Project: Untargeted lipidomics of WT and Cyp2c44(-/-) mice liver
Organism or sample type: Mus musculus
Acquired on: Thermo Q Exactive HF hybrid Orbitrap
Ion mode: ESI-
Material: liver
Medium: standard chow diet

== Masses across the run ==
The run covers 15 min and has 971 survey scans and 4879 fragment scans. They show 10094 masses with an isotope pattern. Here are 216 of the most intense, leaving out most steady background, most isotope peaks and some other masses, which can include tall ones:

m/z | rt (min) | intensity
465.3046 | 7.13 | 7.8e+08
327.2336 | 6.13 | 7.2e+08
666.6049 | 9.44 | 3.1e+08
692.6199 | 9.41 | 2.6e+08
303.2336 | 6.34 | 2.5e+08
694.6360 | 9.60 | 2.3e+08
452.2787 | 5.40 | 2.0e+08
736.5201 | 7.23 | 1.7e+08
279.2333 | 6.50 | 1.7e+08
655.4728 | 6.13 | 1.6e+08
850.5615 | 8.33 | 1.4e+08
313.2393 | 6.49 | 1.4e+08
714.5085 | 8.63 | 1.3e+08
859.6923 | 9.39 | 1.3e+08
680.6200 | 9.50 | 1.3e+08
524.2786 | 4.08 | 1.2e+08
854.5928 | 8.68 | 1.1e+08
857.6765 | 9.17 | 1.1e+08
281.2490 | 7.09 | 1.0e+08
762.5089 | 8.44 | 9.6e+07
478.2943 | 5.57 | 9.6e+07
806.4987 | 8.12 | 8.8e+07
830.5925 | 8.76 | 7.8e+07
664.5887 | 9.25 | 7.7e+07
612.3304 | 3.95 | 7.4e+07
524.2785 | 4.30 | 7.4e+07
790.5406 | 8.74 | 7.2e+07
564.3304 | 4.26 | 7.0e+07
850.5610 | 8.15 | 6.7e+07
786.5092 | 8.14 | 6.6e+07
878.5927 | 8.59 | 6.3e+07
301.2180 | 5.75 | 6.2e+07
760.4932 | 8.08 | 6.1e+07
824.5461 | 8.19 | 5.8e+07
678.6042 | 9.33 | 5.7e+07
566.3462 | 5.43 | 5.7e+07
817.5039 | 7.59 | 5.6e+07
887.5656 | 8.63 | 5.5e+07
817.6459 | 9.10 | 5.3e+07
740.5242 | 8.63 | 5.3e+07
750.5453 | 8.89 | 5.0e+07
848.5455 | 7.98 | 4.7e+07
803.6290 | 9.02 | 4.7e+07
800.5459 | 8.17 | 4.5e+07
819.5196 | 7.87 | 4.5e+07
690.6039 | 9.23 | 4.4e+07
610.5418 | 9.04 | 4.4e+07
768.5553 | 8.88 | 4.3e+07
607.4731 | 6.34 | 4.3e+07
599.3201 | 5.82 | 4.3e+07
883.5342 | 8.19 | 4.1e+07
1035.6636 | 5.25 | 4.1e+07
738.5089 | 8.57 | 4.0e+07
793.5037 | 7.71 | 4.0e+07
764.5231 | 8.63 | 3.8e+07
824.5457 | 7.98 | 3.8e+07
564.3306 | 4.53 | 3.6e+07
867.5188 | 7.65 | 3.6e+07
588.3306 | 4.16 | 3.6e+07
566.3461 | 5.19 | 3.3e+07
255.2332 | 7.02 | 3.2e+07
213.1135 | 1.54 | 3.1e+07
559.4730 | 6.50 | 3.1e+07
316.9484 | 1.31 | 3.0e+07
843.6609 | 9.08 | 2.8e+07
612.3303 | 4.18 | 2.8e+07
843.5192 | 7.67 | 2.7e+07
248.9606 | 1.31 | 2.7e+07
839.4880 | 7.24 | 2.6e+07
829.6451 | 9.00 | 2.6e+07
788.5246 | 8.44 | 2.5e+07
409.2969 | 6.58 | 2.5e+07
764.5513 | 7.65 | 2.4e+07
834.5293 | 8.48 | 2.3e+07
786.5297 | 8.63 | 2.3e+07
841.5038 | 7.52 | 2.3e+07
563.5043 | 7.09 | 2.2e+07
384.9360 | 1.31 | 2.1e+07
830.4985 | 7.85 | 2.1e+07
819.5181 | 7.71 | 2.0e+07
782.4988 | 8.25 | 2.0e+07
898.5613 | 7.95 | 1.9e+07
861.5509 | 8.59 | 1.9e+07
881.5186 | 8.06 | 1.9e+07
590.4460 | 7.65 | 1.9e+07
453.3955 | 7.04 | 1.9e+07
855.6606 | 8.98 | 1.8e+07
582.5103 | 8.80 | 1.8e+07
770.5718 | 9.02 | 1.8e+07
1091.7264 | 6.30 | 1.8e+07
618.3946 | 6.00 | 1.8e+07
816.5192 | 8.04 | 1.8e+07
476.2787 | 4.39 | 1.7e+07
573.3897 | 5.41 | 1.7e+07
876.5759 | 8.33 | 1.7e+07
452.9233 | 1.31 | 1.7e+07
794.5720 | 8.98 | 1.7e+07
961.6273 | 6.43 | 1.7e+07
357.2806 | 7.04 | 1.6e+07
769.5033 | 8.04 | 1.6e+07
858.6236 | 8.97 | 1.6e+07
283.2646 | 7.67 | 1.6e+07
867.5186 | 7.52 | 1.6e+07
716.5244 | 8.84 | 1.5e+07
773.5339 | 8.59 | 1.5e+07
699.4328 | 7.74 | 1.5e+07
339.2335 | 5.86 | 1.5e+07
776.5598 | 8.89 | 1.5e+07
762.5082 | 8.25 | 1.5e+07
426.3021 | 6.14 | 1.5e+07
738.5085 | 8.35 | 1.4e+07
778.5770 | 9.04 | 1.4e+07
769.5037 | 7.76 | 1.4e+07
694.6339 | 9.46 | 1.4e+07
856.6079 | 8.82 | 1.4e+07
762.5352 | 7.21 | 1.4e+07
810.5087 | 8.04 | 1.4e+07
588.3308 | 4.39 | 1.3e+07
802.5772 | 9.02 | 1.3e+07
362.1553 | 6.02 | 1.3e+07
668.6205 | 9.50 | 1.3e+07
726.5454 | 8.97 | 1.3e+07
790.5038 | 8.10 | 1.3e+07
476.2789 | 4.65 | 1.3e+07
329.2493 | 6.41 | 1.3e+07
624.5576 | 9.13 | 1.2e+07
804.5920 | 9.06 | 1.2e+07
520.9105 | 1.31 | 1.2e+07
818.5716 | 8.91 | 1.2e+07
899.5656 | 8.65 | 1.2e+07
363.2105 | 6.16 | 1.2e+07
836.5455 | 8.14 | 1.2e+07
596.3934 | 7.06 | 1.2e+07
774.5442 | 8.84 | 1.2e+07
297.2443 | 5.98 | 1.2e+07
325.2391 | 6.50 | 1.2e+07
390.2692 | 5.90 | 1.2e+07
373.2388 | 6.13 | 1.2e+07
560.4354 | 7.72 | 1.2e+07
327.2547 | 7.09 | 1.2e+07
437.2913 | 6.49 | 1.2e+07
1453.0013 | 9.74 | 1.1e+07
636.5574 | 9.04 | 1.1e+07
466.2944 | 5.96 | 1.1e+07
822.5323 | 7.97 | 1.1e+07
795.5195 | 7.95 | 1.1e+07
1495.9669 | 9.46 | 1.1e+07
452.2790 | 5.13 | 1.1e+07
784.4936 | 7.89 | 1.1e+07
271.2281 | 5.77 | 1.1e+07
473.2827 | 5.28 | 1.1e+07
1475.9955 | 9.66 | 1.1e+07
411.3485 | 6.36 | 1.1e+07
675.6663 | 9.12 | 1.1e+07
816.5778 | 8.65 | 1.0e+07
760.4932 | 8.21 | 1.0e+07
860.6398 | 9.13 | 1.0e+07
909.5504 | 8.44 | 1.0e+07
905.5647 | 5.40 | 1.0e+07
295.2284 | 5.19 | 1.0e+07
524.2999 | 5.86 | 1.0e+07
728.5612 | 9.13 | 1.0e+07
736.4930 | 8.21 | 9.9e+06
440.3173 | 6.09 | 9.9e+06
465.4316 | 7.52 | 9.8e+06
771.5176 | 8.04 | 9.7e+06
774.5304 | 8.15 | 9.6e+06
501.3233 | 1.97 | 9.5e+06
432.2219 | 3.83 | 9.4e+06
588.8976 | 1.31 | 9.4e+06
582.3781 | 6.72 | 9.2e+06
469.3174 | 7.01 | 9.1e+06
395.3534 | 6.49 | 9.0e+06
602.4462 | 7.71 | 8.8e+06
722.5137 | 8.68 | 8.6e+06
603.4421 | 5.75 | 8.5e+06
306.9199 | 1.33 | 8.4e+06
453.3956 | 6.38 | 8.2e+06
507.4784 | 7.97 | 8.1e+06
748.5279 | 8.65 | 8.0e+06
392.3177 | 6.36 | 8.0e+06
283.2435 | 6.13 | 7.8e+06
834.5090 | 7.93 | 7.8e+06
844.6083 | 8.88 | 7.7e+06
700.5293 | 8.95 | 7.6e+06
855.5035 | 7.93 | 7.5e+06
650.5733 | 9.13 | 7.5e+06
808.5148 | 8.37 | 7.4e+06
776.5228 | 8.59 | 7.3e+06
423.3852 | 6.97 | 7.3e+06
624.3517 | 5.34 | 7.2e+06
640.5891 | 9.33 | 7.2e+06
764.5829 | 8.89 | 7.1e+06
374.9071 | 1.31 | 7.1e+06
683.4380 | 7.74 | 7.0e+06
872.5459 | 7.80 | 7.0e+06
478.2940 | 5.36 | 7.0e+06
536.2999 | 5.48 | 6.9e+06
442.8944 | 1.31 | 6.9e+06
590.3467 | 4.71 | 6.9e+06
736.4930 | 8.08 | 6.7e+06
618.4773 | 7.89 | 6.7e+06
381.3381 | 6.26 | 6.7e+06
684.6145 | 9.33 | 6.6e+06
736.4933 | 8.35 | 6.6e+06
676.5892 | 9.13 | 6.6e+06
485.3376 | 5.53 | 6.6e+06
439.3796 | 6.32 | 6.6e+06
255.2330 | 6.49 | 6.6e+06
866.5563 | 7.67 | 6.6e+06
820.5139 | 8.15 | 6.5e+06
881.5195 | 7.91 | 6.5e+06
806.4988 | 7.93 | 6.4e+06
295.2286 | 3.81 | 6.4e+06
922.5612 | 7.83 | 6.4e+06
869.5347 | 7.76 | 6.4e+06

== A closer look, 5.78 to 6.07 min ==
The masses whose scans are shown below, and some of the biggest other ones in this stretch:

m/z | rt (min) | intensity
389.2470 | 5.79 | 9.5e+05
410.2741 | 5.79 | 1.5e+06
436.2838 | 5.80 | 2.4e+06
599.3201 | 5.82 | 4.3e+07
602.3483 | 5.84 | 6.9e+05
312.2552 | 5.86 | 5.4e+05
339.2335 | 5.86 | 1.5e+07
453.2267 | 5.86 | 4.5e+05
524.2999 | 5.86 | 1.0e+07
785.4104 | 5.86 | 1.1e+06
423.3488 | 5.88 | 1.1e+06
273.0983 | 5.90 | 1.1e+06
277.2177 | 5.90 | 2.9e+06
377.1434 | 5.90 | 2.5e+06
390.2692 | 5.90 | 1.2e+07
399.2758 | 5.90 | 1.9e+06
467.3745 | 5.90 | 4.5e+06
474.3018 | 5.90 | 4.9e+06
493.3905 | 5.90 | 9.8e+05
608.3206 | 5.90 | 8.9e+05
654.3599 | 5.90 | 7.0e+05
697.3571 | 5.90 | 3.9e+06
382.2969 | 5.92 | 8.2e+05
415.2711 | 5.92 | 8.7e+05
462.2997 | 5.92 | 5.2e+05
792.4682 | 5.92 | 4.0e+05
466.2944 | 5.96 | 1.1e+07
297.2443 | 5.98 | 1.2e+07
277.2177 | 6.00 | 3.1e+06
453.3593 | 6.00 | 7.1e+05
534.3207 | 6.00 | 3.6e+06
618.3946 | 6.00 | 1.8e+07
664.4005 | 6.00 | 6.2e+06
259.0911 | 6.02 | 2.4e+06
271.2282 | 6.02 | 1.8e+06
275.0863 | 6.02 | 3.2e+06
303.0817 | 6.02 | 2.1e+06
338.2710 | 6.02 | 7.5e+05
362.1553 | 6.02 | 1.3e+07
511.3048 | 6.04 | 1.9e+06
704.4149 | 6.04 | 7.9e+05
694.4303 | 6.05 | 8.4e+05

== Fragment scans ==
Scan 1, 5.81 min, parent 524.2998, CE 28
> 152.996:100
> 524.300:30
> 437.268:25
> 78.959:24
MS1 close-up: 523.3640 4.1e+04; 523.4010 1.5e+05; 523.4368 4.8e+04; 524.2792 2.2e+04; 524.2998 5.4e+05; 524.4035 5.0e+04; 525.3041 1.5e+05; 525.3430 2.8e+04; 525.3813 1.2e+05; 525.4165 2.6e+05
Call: C24H48NO9P, seen as [M-H]-: LPS 18:0.
Assigned peaks: 524.300 C24H47NO9P- (precursor) | 437.268 C21H42O7P- loss of C3H5NO2 | 152.996 C3H6O5P- | 78.959 O3P-

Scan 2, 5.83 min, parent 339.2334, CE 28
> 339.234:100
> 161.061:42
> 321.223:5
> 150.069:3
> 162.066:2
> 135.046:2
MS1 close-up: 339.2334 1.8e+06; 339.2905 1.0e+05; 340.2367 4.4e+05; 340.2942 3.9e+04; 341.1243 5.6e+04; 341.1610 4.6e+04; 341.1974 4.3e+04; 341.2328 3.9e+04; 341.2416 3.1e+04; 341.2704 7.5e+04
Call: Ion formula C23H31O2-; adduct and structure open. (p = 1.00).
Assigned peaks: 339.234 C23H31O2- (precursor) | 321.223 C23H29O- loss of H2O | 161.061 C10H9O2- loss of C13H22 | 135.046 C8H7O2-

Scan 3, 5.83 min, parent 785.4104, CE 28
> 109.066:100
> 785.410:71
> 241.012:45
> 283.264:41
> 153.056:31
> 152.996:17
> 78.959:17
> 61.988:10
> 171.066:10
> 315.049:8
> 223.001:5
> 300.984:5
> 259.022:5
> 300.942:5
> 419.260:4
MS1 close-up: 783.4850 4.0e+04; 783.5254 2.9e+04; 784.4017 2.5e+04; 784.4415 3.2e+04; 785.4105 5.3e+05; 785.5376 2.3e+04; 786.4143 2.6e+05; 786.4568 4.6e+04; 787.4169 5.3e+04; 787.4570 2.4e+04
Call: Small ions: 153.056 C8H9O3-, 109.066 C7H9O-.

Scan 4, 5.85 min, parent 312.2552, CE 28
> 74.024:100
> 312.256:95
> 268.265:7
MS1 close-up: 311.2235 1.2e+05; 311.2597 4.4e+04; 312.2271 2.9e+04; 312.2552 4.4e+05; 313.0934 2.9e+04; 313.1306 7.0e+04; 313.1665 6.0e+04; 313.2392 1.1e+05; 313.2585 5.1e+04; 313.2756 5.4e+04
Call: N-palmitoylglycine, CCCCCCCCCCCCCCCC(=O)NCC(=O)O or a close isomer (C18H35NO3, [M-H]-). (p = 0.94). Class: Carboxylic acids and derivatives.
Assigned peaks: 312.256 C18H34NO3- (precursor) | 268.265 C17H34NO- loss of CO2 | 74.024 C2H4NO2-

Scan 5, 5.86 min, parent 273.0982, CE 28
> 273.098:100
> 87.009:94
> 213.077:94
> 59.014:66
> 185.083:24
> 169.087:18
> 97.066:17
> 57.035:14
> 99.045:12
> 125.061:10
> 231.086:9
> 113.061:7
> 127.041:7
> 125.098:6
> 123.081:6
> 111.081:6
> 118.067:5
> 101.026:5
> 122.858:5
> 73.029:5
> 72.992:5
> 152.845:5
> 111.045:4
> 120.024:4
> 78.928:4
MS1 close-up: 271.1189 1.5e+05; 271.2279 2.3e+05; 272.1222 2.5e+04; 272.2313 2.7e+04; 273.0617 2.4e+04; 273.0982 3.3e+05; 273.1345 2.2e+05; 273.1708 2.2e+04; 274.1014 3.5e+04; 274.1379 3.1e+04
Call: Ion formula C12H17O7-; adduct and structure open. (p = 0.99).
Assigned peaks: 273.098 C12H17O7- (precursor) | 213.077 C10H13O5- loss of C2H4O2 | 185.083 C9H13O4- loss of C3H4O3 | 169.087 C9H13O3- loss of C3H4O4 | 127.041 C6H7O3- loss of C6H10O4 | 125.098 C8H13O- loss of C4H4O6 | 125.061 C7H9O2- loss of C5H8O5 | 123.081 C8H11O- loss of C4H6O6 | 113.061 C6H9O2- loss of C6H8O5 | 111.081 C7H11O- loss of C5H6O6 | 111.045 C6H7O2- loss of C6H10O5 | 99.045 C5H7O2- loss of C7H10O5 | 97.066 C6H9O- loss of C6H8O6 | 87.009 C3H3O3- loss of C9H14O4 | 73.029 C3H5O2- | 59.014 C2H3O2- | 57.035 C3H5O-

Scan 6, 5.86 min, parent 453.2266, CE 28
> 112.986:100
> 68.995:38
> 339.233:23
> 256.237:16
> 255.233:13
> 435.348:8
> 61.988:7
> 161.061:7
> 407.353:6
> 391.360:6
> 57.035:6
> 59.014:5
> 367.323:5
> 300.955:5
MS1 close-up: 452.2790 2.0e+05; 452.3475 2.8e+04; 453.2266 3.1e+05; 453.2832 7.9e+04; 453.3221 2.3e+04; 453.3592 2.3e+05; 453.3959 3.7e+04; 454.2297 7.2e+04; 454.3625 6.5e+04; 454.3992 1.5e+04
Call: Ion formula C25H32F3O4-; adduct and structure open. Another ion of the same compound would help confirm this. (p = 0.98).
Assigned peaks: 339.233 C23H31O2- loss of C2HF3O2 | 112.986 C2F3O2- | 68.995 CF3- | 59.014 C2H3O2- | 57.035 C3H5O-

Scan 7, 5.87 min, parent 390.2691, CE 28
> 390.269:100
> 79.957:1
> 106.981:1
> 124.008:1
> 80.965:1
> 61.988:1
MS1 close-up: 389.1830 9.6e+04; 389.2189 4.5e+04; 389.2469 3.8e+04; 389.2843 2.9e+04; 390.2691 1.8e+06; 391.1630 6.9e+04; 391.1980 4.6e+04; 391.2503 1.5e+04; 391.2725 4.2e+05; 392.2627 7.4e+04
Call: Ion formula C20H40NO4S-; adduct and structure open. (p = 0.99).
Assigned peaks: 390.269 C20H40NO4S- (precursor) | 124.008 C2H6NO3S- | 106.981 C2H3O3S- | 80.965 HO3S-

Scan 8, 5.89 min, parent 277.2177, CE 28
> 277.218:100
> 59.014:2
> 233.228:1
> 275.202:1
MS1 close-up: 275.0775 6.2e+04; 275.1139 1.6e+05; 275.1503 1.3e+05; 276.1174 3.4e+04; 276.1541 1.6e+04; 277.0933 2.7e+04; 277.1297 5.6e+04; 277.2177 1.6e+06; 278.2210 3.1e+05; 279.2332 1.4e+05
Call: Likely formula C18H30O2 ([M-H]-, ion C18H29O2-). (p = 0.95).
Assigned peaks: 277.218 C18H29O2- (precursor) | 233.228 C17H29- loss of CO2 | 59.014 C2H3O2-

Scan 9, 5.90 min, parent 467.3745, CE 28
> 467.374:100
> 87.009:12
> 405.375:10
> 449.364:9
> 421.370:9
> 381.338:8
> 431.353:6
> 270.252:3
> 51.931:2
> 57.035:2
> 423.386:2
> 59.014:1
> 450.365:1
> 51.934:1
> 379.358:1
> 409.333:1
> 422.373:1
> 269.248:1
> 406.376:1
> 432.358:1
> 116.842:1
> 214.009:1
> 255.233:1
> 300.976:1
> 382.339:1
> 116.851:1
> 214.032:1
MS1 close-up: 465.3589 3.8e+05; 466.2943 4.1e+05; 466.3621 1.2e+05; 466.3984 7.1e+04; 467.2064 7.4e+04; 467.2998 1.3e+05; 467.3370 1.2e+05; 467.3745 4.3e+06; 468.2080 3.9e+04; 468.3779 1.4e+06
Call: Ion formula C28H51O5-; adduct and structure open. (p = 0.99).
Assigned peaks: 467.374 C28H51O5- (precursor) | 449.364 C28H49O4- loss of H2O | 431.353 C28H47O3- loss of 2 H2O | 423.386 C27H51O3- loss of CO2 | 421.370 C27H49O3- loss of CH2O2 | 409.333 C25H45O4- loss of C3H6O | 405.375 C27H49O2- loss of CH2O3 | 381.338 C24H45O3- loss of C4H6O2 | 379.358 C25H47O2- loss of C3H4O3 | 269.248 C17H33O2- loss of C11H18O3 | 255.233 C16H31O2- | 87.009 C3H3O3- | 59.014 C2H3O2- | 57.035 C3H5O-

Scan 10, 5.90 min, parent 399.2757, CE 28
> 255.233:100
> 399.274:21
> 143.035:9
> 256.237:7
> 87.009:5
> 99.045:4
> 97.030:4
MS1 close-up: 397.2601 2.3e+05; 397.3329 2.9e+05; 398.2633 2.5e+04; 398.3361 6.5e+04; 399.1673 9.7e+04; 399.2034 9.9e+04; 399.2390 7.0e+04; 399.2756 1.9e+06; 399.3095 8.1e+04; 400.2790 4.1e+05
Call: Ion formula C22H39O6-; adduct and structure open. (p = 1.00).
Assigned peaks: 399.274 C22H39O6- (precursor) | 255.233 C16H31O2- loss of C6H8O4 | 143.035 C6H7O4- | 99.045 C5H7O2- | 97.030 C5H5O2- | 87.009 C3H3O3-

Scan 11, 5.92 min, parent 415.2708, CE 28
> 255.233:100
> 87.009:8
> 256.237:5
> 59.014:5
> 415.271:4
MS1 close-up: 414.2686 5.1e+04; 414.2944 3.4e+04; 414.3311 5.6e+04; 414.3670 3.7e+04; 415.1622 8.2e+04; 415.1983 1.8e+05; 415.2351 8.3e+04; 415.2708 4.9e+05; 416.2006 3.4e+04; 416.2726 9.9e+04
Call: Best ion formula, uncertain: C22H39O7-. (p = 0.58).
Assigned peaks: 415.271 C22H39O7- (precursor) | 255.233 C16H31O2- loss of C6H8O5 | 87.009 C3H3O3- | 59.014 C2H3O2-

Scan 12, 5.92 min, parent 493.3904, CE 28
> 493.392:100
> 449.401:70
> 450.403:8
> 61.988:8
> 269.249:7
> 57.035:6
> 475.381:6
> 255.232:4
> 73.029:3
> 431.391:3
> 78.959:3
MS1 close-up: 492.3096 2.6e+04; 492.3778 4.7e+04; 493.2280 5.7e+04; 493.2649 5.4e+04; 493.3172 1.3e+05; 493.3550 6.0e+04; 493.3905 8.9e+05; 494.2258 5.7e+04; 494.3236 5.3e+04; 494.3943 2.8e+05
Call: Ion formula C30H53O5-; adduct and structure open. (p = 0.99).
Assigned peaks: 493.392 C30H53O5- (precursor) | 475.381 C30H51O4- loss of H2O | 449.401 C29H53O3- loss of CO2 | 431.391 C29H51O2- loss of CH2O3 | 269.249 C17H33O2- | 255.232 C16H31O2- | 73.029 C3H5O2- | 57.035 C3H5O-

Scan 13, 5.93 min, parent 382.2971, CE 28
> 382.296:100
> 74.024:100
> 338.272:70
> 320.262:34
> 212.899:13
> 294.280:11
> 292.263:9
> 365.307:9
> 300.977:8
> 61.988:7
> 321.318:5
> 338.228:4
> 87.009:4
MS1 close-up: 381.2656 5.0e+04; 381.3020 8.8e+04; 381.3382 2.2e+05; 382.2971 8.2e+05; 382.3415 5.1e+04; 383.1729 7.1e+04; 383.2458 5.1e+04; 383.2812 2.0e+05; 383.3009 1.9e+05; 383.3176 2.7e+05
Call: Probably FA 18:1 amide of threonine, C22H41NO4, as [M-H]-. (p = 0.77).
Assigned peaks: 382.296 C22H40NO4- (precursor) | 338.272 C20H36NO3- loss of C2H4O | 294.280 C19H36NO- loss of C3H4O3 | 87.009 C3H3O3- | 74.024 C2H4NO2-

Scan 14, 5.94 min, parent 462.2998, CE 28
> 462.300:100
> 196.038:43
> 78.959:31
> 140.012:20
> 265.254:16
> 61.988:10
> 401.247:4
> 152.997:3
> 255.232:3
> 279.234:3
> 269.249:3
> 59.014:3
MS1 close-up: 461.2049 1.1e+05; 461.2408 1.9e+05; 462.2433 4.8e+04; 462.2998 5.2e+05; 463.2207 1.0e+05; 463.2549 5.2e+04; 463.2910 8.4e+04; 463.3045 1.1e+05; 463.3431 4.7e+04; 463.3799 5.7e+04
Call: Ion formula C23H45NO6P-; adduct and structure open. (p = 1.00).
Assigned peaks: 462.300 C23H45NO6P- (precursor) | 401.247 C21H38O5P- loss of C2H7NO | 279.234 C18H31O2- loss of C5H14NO4P | 269.249 C17H33O2- loss of C6H12NO4P | 265.254 C18H33O- loss of C5H12NO5P | 196.038 C5H11NO5P- | 152.997 C3H6O5P- | 140.012 C2H7NO4P- | 78.959 O3P- | 59.014 C2H3O2-

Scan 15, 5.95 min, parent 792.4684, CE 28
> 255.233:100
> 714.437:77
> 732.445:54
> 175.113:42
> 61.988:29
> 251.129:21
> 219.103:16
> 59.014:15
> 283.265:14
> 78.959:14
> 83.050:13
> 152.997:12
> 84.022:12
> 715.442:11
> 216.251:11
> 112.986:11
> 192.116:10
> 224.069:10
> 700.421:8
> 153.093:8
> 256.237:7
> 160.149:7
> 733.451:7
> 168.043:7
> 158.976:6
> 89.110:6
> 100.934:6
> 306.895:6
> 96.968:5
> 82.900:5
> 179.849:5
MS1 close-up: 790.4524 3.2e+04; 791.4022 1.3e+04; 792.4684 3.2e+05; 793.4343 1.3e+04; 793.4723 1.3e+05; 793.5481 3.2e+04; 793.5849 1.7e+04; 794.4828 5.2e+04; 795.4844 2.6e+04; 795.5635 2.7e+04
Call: Small ions: 83.050 C5H7O-, 59.014 C2H3O2-.

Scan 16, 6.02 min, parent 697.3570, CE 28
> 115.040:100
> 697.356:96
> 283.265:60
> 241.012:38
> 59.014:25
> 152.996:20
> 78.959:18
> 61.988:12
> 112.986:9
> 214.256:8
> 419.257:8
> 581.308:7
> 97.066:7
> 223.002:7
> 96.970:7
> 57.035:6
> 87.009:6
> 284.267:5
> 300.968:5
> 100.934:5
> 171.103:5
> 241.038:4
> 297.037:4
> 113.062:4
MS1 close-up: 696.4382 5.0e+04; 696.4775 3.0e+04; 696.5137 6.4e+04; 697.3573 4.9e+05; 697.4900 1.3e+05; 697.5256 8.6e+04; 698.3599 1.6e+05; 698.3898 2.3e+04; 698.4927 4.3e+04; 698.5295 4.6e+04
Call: Best ion formula, uncertain: C32H58O14P-. (p = 0.89).
Assigned peaks: 697.356 C32H58O14P- (precursor) | 419.257 C21H40O6P- | 283.265 C18H35O2- | 241.012 C6H10O8P- | 223.002 C6H8O7P- | 171.103 C9H15O3- | 152.996 C3H6O5P- | 115.040 C5H7O3- | 113.062 C6H9O2- | 97.066 C6H9O- | 96.970 H2O4P- | 87.009 C3H3O3- | 78.959 O3P- | 59.014 C2H3O2- | 57.035 C3H5O-

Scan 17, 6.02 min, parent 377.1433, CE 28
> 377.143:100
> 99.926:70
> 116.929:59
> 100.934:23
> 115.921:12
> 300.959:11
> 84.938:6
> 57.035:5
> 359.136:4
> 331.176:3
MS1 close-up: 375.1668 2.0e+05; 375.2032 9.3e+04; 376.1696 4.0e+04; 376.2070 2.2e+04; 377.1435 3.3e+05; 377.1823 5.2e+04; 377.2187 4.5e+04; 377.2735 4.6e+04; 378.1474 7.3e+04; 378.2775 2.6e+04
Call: Likely iron adduct ion: FeC16H32NO3Cl-. (p = 0.59)

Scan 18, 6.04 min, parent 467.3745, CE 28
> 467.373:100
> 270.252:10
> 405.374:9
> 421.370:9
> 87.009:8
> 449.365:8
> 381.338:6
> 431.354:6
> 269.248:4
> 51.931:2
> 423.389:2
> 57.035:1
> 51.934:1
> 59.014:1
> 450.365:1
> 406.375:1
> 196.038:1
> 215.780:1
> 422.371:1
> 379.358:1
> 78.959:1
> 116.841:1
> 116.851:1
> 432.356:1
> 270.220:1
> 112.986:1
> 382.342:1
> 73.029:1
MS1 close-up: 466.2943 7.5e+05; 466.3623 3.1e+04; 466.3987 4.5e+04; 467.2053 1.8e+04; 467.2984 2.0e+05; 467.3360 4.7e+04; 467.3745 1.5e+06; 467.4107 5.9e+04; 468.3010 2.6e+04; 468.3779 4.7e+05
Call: Ion formula C28H51O5-; adduct and structure open. (p = 0.99).
Assigned peaks: 467.373 C28H51O5- (precursor) | 449.365 C28H49O4- loss of H2O | 431.354 C28H47O3- loss of 2 H2O | 421.370 C27H49O3- loss of CH2O2 | 405.374 C27H49O2- loss of CH2O3 | 381.338 C24H45O3- loss of C4H6O2 | 379.358 C25H47O2- loss of C3H4O3 | 269.248 C17H33O2- loss of C11H18O3 | 87.009 C3H3O3- | 59.014 C2H3O2- | 57.035 C3H5O-

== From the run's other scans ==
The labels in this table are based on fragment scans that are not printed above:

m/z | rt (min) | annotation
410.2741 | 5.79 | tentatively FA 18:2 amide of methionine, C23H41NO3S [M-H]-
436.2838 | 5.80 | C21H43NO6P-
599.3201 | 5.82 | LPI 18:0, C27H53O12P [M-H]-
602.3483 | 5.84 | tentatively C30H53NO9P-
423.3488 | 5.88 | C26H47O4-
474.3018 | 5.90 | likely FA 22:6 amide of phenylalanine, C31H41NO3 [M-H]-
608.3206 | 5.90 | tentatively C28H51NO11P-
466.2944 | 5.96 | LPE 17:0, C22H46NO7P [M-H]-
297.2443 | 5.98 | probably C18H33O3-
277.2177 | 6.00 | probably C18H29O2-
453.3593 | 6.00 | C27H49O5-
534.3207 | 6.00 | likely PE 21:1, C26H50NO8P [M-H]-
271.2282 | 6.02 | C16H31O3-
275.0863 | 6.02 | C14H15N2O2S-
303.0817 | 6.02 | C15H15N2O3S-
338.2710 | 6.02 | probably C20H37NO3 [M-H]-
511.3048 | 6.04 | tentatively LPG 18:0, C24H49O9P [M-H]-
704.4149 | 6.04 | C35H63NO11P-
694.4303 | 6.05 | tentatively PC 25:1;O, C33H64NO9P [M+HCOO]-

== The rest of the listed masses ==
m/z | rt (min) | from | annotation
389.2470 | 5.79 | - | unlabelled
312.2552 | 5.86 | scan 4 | N-palmitoylglycine or an isomer, C18H35NO3 [M-H]-
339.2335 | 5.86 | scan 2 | C23H31O2-
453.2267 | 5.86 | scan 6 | probably C25H32F3O4-
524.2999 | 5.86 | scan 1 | putatively LPS 18:0, C24H48NO9P [M-H]-
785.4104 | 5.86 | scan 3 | unlabelled
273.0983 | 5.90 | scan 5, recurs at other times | C12H17O7- (perhaps background, or a peak's tail)
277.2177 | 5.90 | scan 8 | probably C18H30O2 [M-H]-
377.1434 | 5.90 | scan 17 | probably an iron adduct ion
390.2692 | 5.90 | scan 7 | C20H40NO4S-
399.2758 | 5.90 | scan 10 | C22H39O6-
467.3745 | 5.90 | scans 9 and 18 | C28H51O5-
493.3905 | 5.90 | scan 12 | C30H53O5-
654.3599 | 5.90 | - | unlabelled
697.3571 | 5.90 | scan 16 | tentatively C32H58O14P-
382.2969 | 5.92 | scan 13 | likely FA 18:1 amide of threonine, C22H41NO4 [M-H]-
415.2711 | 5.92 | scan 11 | tentatively C22H39O7-
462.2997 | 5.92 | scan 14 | C23H45NO6P-
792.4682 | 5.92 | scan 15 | unlabelled
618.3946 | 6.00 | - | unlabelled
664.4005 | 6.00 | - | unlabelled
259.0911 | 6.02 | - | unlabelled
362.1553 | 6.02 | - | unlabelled